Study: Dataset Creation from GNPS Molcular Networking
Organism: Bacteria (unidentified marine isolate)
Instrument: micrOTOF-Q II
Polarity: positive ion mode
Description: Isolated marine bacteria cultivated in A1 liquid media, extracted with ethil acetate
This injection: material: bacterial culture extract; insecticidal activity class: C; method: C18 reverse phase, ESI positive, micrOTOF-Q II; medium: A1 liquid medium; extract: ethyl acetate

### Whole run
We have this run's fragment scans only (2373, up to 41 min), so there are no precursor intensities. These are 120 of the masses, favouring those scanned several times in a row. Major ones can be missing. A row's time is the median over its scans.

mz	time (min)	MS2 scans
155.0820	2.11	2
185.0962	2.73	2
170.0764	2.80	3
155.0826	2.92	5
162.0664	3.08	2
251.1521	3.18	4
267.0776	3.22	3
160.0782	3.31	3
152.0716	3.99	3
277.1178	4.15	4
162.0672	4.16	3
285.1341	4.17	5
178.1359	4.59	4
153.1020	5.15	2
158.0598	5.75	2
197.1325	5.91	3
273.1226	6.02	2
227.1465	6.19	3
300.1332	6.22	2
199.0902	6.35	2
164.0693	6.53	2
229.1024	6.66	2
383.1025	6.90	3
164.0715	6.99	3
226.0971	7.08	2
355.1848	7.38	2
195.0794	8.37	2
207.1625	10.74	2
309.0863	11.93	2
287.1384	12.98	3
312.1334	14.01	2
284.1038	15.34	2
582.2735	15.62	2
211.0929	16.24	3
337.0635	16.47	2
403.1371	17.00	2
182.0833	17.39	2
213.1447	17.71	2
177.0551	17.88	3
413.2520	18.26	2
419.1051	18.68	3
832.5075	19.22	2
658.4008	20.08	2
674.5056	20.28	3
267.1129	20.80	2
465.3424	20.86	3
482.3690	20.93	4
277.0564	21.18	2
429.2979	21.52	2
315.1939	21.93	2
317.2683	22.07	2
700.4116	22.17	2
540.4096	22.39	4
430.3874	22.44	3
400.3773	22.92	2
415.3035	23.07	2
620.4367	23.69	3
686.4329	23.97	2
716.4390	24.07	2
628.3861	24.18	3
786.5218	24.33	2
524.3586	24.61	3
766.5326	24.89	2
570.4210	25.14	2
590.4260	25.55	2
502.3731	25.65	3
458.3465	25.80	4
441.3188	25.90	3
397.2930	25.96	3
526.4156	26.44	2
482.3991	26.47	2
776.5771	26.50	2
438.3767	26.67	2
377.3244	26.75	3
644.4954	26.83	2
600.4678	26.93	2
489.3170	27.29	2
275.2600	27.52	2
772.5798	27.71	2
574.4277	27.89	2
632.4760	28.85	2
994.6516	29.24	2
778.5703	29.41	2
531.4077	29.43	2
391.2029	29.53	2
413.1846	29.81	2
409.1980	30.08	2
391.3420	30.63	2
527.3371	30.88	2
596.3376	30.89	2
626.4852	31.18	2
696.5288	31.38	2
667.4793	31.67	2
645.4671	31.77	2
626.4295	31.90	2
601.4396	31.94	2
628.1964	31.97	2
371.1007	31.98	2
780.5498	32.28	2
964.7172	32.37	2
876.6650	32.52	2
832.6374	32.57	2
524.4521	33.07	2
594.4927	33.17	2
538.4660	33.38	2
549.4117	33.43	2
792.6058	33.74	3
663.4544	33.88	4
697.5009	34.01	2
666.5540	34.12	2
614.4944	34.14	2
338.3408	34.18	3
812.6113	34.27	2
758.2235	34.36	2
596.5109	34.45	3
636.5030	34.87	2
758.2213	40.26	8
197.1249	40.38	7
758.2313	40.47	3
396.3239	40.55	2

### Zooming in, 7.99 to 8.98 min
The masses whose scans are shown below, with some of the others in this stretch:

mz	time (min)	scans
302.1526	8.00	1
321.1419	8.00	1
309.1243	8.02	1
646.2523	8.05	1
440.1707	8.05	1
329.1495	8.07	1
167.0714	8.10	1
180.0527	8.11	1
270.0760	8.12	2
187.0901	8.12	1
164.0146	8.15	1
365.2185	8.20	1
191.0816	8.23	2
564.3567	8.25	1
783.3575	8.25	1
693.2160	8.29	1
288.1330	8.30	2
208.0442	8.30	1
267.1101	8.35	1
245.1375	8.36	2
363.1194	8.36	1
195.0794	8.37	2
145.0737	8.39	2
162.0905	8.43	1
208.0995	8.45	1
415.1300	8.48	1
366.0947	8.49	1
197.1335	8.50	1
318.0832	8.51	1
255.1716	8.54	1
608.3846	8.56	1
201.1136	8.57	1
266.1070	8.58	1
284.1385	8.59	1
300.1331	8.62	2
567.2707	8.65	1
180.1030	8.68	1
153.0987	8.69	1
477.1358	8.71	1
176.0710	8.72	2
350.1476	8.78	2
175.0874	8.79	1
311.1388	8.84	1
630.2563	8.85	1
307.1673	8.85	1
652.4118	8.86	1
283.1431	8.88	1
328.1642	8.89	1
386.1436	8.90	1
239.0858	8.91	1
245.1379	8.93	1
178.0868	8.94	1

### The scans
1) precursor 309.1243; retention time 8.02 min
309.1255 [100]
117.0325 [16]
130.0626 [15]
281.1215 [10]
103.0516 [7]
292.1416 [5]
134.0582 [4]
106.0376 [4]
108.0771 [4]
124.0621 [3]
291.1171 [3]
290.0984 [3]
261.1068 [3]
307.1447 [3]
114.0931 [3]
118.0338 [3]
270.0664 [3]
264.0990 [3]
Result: Neutral losses: CH3NO to 264.0990. Formula: undetermined. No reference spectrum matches.

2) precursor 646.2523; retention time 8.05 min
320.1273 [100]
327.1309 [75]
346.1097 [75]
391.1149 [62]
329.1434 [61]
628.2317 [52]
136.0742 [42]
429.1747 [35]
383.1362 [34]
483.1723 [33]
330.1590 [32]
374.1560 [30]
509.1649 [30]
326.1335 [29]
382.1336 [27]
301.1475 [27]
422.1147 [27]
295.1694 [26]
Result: Tentative formulas, best first: C32H40NO13+, score 0.11. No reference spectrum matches.

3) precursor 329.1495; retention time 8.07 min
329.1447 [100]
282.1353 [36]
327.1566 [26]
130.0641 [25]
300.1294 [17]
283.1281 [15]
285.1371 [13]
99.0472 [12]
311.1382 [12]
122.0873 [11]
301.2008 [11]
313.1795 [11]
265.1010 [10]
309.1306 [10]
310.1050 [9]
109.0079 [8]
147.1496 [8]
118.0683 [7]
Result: Best ion formula, uncertain: C16H22N2NaO4+. This ion alone may not settle the call.

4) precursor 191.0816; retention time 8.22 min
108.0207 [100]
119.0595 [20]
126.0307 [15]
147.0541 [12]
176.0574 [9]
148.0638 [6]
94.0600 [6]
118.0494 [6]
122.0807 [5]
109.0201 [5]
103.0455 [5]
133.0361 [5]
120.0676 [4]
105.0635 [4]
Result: Likely formula C10H10N2O2 ([M+H]+, ion C10H11N2O2+).
Assigned peaks:
119.0595 C7H7N2+ loss of C3H4O2
147.0541 C8H7N2O+ loss of C2H4O

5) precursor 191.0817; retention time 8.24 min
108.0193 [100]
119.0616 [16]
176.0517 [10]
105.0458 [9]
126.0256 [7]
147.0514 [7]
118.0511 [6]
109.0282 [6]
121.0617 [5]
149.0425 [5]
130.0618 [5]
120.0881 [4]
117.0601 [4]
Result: Best ion formula, uncertain: C10H11N2O2+.
Assigned peaks:
105.0458 C6H5N2+ loss of C4H6O2
109.0282 C6H5O2+ loss of C4H6N2
119.0616 C7H7N2+ loss of C3H4O2

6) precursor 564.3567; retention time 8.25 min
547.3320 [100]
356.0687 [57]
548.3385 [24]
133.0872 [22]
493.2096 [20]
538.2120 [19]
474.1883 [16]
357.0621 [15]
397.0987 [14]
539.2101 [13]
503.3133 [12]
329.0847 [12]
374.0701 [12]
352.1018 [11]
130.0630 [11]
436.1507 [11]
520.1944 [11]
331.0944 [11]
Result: Best ion formula, uncertain: C24H54NO13+. This scan alone may not settle the call. Much of the strong signal is not assigned to this ion.

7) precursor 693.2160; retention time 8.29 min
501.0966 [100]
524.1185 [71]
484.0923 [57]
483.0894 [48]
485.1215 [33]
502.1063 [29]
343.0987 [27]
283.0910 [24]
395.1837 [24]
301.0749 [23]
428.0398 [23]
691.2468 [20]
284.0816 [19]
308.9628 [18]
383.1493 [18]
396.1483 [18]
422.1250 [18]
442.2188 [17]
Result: Tentative formulas, best first: C28H41N2O16S+, score 0.09. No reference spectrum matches.

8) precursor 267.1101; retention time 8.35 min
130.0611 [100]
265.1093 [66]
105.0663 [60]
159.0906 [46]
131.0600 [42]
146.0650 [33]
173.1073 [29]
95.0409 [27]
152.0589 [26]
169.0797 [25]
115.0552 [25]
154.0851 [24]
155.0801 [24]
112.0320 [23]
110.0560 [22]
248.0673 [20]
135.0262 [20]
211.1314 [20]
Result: Likely formula C14H16N2O2 ([M+Na]+, ion C14H16N2NaO2+). This ion alone may not settle the call.
Assigned peaks:
110.0560 C4H9NNaO+
115.0552 C9H7+
130.0611 C7H9NNa+
131.0600 C8H7N2+
154.0851 C8H12NO2+
159.0906 C10H11N2+
173.1073 C11H13N2+ loss of C3H3NaO2

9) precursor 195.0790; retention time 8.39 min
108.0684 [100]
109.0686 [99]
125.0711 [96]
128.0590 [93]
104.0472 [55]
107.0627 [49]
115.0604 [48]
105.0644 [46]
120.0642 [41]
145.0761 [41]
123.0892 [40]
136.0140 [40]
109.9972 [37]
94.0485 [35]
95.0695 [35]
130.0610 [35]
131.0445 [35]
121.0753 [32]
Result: Low-mass fragments fit 120.0642 C4H10NO3+. Formula: undetermined. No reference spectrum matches.

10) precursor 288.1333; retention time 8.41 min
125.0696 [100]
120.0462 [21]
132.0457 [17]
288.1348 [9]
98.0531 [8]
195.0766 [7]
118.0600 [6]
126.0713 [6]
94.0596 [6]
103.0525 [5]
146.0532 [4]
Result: Best ion formula, uncertain: C15H18N3O3+.
Assigned peaks:
103.0525 C8H7+
118.0600 C3H8N3O2+
125.0696 C6H9N2O+
195.0766 C9H11N2O3+ loss of C6H7N
288.1348 C15H18N3O3+ precursor

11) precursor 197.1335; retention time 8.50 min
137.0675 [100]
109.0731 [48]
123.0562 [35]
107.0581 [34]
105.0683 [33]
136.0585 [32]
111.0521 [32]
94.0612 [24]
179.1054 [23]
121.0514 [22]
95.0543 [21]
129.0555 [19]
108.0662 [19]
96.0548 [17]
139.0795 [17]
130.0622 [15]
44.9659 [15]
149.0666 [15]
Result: Formula: undetermined. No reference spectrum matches.

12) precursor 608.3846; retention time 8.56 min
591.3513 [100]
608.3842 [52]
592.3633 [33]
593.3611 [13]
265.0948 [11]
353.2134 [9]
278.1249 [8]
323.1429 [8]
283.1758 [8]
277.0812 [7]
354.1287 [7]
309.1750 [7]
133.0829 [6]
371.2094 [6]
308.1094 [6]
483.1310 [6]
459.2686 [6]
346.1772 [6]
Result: Tentatively HO-PEG13-OH, OCCOCCOCCOCCOCCOCCOCCOCCOCCOCCOCCOCCOCCO (C26H54O14, [M+NH4]+). This scan alone may not settle the call.
Assigned peaks:
278.1249 C11H20NO7+
283.1758 C12H27O7+
308.1094 C15H18NO6+
591.3513 C26H55O14+ loss of NH3
608.3842 C26H58NO14+ precursor
Chance of each structure for C26H54O14 [M+NH4]+:
HO-PEG13-OH, OCCOCCOCCOCCOCCOCCOCCOCCOCCOCCOCCOCCOCCO, p=0.70
not listed, p=0.30

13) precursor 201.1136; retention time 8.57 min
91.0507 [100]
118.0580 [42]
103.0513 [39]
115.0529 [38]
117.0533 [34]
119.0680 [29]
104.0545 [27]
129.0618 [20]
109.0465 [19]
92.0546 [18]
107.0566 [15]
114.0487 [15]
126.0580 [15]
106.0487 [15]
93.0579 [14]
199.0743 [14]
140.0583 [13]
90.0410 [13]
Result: Formula: undetermined. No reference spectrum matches.

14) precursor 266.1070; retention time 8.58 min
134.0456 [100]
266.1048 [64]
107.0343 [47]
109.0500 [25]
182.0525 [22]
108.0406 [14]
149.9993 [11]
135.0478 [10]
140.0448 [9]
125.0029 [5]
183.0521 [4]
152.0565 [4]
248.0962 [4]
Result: Best ion formula, uncertain: C11H16N5OS+. Likely class: Imidazopyrimidines.
Assigned peaks:
107.0343 C4H3N4+
109.0500 C4H5N4+
134.0456 C5H4N5+
149.9993 C7H4NOS+
152.0565 C5H6N5O+
248.0962 C11H14N5S+ loss of H2O
266.1048 C11H16N5OS+ precursor
Chance of each structure for C11H15N5OS [M+H]+:
CSc1nc(NCC=C(C)CO)c2[nH]cnc2n1, p=0.35
CSc1nc(NC(O)C=C(C)C)c2[nH]cnc2n1, p=0.04
not listed, p=0.61

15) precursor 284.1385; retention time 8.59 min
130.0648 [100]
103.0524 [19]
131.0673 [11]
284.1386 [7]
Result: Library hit: cyclo(L-Trp-L-Pro); C16H17N3O2; [M+H]+; O=C1NC(Cc2c[nH]c3ccccc23)C(=O)N2CCCC12.
Assigned peaks:
103.0524 C8H7+
130.0648 C9H8N+ indolylmethyl (quinolinium)
284.1386 C16H18N3O2+ precursor

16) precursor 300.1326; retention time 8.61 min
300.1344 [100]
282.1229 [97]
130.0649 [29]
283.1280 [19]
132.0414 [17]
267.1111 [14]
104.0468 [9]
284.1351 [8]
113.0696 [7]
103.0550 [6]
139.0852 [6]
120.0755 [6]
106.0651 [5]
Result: Likely formula C16H17N3O3 ([M+H]+, ion C16H18N3O3+).
Assigned peaks:
103.0550 C8H7+
106.0651 C7H8N+
113.0696 C5H9N2O+
120.0755 C3H10N3O2+
130.0649 C9H8N+
132.0414 C3H6N3O3+
139.0852 C7H11N2O+
282.1229 C16H16N3O2+ loss of H2O
300.1344 C16H18N3O3+ precursor
Chance of each structure for C16H17N3O3 [M+H]+:
O=C1C2CC3(O)c4ccccc4NC3N2C(=O)C2CCCN12, p=0.22
O=C1NC(CC23OC2Nc2ccccc23)C(=O)N2CCCC12 (in silico), p=0.06
CC12CCC(=O)N1C(Cc1c[nH]c3ccccc13)C(=O)N2O, p=0.04
not listed, p=0.68

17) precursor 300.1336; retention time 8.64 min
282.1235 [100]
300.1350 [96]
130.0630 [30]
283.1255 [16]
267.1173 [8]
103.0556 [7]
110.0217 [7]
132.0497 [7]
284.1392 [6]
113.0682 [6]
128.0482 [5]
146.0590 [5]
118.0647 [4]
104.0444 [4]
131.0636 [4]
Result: Likely formula C16H17N3O3 ([M+H]+, ion C16H18N3O3+). This scan alone may not settle the call.
Assigned peaks:
103.0556 C8H7+
110.0217 C5H4NO2+
118.0647 C8H8N+
128.0482 C9H6N+
130.0630 C9H8N+
146.0590 C9H8NO+
282.1235 C16H16N3O2+ loss of H2O
300.1350 C16H18N3O3+ precursor
Chance of each structure for C16H17N3O3 [M+H]+:
O=C1C2CC3(O)c4ccccc4NC3N2C(=O)C2CCCN12, p=0.18
O=C1NC(CC23OC2Nc2ccccc23)C(=O)N2CCCC12 (in silico), p=0.05
CC12CCC(=O)N1C(Cc1c[nH]c3ccccc13)C(=O)N2O, p=0.03
not listed, p=0.74

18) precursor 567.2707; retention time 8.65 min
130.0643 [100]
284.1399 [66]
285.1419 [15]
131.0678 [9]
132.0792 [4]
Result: Comes out with scan 15, and the two masses fit one molecule, C16H17N3O2, as [M+H]+ there and [2M+H]+ here. That would make the ion C32H35N6O4+.
Assigned peaks:
130.0643 C9H8N+
132.0792 C9H10N+

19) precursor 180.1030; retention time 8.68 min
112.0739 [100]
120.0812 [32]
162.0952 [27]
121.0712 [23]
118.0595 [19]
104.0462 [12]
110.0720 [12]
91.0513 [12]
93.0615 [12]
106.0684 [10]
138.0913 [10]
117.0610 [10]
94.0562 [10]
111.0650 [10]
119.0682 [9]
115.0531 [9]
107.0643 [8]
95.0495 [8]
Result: Likely formula C10H13NO2 ([M+H]+, ion C10H14NO2+).
Assigned peaks:
95.0495 C6H7O+ loss of C4H7NO
112.0739 C6H10NO+ loss of C4H4O
115.0531 C9H7+
120.0812 C8H10N+ loss of C2H4O2
138.0913 C8H12NO+ loss of C2H2O

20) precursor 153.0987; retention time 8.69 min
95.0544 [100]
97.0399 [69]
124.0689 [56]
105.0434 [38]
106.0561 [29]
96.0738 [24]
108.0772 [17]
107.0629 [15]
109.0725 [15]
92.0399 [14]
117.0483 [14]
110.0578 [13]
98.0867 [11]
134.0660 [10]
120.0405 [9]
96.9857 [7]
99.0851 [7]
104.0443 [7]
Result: Neutral losses: CH3NO to 108.0772. Formula: undetermined. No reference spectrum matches.

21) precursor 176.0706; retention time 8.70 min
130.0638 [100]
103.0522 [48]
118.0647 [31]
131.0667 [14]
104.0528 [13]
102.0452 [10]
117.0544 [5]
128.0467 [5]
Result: Likely formula C10H9NO2 ([M+H]+, ion C10H10NO2+). Likely class: Indoles and derivatives.
Assigned peaks:
103.0522 C8H7+ loss of C2H3NO2
118.0647 C8H8N+ loss of C2H2O2
130.0638 C9H8N+ loss of CH2O2
Chance of each structure for C10H9NO2 [M+H]+:
Indole-3-acetic acid, O=C(O)Cc1c[nH]c2ccccc12, p=0.34
not listed, p=0.66

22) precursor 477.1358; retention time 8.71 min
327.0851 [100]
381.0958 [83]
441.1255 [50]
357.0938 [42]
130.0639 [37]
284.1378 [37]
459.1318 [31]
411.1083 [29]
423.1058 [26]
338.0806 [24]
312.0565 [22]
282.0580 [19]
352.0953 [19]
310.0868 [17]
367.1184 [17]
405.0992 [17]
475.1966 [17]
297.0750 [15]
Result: Likely formula C23H24O11 ([M+H]+, ion C23H25O11+).
Assigned peaks:
297.0750 C17H13O5+
327.0851 C18H15O6+
357.0938 C19H17O7+
381.0958 C21H17O7+
405.0992 C23H17O7+
411.1083 C22H19O8+
423.1058 C23H19O8+ loss of 3 H2O
459.1318 C23H23O10+ loss of H2O

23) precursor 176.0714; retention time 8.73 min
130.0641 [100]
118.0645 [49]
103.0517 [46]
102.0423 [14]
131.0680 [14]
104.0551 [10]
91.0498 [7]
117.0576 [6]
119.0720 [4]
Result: Tentatively Indole-3-acetic acid, O=C(O)Cc1c[nH]c2ccccc12 (C10H9NO2, [M+H]+). Likely class: Indoles and derivatives. This scan alone may not settle the call.
Assigned peaks:
118.0645 C8H8N+ loss of C2H2O2
130.0641 C9H8N+ loss of CH2O2
Chance of each structure for C10H9NO2 [M+H]+:
Indole-3-acetic acid, O=C(O)Cc1c[nH]c2ccccc12, p=0.66
not listed, p=0.34

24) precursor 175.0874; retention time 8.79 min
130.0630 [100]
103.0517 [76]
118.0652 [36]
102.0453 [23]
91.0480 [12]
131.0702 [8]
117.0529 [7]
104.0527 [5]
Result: Likely formula C10H10N2O ([M+H]+, ion C10H11N2O+).
Assigned peaks:
118.0652 C8H8N+ loss of C2H3NO
130.0630 C9H8N+ loss of CH3NO
Chance of each structure for C10H10N2O [M+H]+:
indole-3-acetamide, NC(=O)Cc1c[nH]c2ccccc12, p=0.17
(NE)-N-[2-(1H-indol-3-yl)ethylidene]hydroxylamine, ON=CCc1c[nH]c2ccccc12, p=0.05
not listed, p=0.78

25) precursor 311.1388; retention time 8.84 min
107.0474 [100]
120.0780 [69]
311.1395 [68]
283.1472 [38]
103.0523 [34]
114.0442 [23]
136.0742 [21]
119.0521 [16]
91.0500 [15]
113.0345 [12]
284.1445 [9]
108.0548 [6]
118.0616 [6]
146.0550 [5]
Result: Likely cyclo(L-Tyr-Phe), O=C1NC(Cc2ccc(O)cc2)C(=O)NC1Cc1ccccc1 or a close isomer (C18H18N2O3, [M+H]+). Likely class: Carboxylic acids and derivatives.
Assigned peaks:
91.0500 C2H7N2O2+
103.0523 C8H7+
107.0474 C7H7O+
113.0345 C4H5N2O2+
136.0742 C8H10NO+
311.1395 C18H19N2O3+ precursor

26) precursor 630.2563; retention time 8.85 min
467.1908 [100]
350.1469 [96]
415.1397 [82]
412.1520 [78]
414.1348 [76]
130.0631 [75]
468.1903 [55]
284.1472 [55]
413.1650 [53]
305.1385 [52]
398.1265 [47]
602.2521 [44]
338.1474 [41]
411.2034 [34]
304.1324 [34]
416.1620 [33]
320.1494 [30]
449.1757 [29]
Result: Tentative formulas, best first: C32H40NO12+, score 0.16. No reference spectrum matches.

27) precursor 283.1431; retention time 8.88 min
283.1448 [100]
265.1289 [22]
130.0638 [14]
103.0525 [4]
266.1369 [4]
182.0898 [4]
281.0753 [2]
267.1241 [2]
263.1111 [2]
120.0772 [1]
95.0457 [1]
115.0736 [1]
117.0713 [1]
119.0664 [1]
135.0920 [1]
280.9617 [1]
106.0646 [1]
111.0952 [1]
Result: Best ion formula, uncertain: C17H19N2O2+. This scan alone may not settle the call.

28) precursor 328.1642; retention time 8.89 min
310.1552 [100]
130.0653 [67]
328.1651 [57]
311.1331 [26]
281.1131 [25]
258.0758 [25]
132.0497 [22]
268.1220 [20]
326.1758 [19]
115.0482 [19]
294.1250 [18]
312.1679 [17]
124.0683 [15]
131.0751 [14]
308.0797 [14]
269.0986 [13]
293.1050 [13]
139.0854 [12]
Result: Appears at about the same time as scan 25, and the two masses fit one molecule, C18H18N2O3, as [M+H]+ there and [M+NH4]+ here. Without that clue: Low-mass fragments fit 115.0482 C4H7N2O2+. Formula: undetermined. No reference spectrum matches.

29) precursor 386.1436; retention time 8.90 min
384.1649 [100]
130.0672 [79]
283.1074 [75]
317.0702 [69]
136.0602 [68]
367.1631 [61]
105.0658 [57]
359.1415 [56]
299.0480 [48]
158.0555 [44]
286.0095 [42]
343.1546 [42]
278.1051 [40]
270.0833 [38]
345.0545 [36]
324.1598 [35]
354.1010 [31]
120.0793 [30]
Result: Best ion formula, uncertain: C18H20N5O5+. This scan alone may not settle the call.

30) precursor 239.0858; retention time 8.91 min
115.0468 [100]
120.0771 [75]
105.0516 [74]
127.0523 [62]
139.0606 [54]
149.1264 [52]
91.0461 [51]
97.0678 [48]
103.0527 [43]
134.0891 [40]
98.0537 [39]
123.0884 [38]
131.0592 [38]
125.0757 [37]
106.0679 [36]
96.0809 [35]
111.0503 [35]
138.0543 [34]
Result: Low-mass fragments fit 96.0809 C6H10N+. Formula: undetermined. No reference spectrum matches.

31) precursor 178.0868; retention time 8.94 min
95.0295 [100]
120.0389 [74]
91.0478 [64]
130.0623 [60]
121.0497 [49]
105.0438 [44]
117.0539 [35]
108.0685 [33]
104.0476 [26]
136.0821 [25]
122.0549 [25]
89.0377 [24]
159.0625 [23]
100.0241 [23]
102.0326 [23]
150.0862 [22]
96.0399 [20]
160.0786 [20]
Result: Best ion formula, uncertain: C10H12NO2+. Much of the strong signal is not assigned to this ion.

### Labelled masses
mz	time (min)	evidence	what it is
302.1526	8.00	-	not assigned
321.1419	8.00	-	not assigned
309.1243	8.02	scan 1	not assigned
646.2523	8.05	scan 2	not assigned
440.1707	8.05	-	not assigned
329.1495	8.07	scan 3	tentatively C16H22N2NaO4+
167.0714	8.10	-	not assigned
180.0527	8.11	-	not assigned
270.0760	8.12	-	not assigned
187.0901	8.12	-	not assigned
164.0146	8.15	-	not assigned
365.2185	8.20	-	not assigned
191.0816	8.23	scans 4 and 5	probably C10H10N2O2 [M+H]+
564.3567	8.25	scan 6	tentatively C24H54NO13+ (the spectrum may be mixed), in a PEG-type series, so probably a contaminant
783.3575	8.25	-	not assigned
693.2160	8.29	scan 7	not assigned
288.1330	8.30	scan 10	tentatively C15H18N3O3+
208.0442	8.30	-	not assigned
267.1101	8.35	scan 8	probably C14H16N2O2 [M+Na]+
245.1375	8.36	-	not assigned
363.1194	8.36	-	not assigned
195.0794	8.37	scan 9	not assigned
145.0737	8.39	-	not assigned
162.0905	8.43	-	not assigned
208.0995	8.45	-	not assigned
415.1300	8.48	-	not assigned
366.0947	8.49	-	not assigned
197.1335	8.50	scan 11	not assigned
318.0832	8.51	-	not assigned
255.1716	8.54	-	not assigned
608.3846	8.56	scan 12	tentatively HO-PEG13-OH, C26H54O14 [M+NH4]+, usually a lab contaminant
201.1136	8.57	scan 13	not assigned
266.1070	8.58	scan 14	tentatively C11H16N5OS+
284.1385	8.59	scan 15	putatively cyclo(L-Trp-L-Pro), C16H17N3O2 [M+H]+
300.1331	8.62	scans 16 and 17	probably C16H17N3O3 [M+H]+
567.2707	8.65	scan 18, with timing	probably [2M+H]+ of the molecule that gives 284.1385 (putatively cyclo(L-Trp-L-Pro))
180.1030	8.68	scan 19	probably C10H13NO2 [M+H]+
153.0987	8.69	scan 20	not assigned
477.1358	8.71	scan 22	probably C23H24O11 [M+H]+
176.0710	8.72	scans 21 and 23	tentatively Indole-3-acetic acid, C10H9NO2 [M+H]+
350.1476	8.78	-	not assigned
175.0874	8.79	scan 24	probably C10H10N2O [M+H]+
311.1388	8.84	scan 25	likely cyclo(L-Tyr-Phe) or an isomer, C18H18N2O3 [M+H]+
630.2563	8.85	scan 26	not assigned
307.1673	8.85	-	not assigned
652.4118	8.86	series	likely a PEG-type polymer or detergent, one of a series 44.026 Da apart in neutral mass
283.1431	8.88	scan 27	tentatively C17H19N2O2+
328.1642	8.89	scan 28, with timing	probably [M+NH4]+ of the molecule that gives 311.1388 (likely cyclo(L-Tyr-Phe) or an isomer)
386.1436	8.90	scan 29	tentatively C18H20N5O5+
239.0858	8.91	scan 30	not assigned
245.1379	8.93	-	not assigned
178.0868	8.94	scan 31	tentatively C10H12NO2+ (the spectrum may be mixed)

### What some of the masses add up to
- At 8.59 min, 2 masses probably come from one molecule, putatively cyclo(L-Trp-L-Pro) (C16H17N3O2): 284.1385 [M+H]+ and 567.2707 [2M+H]+.
- At 8.84 min, 2 masses probably come from one molecule, likely cyclo(L-Tyr-Phe) or an isomer (C18H18N2O3): 311.1388 [M+H]+ and 328.1642 [M+NH4]+.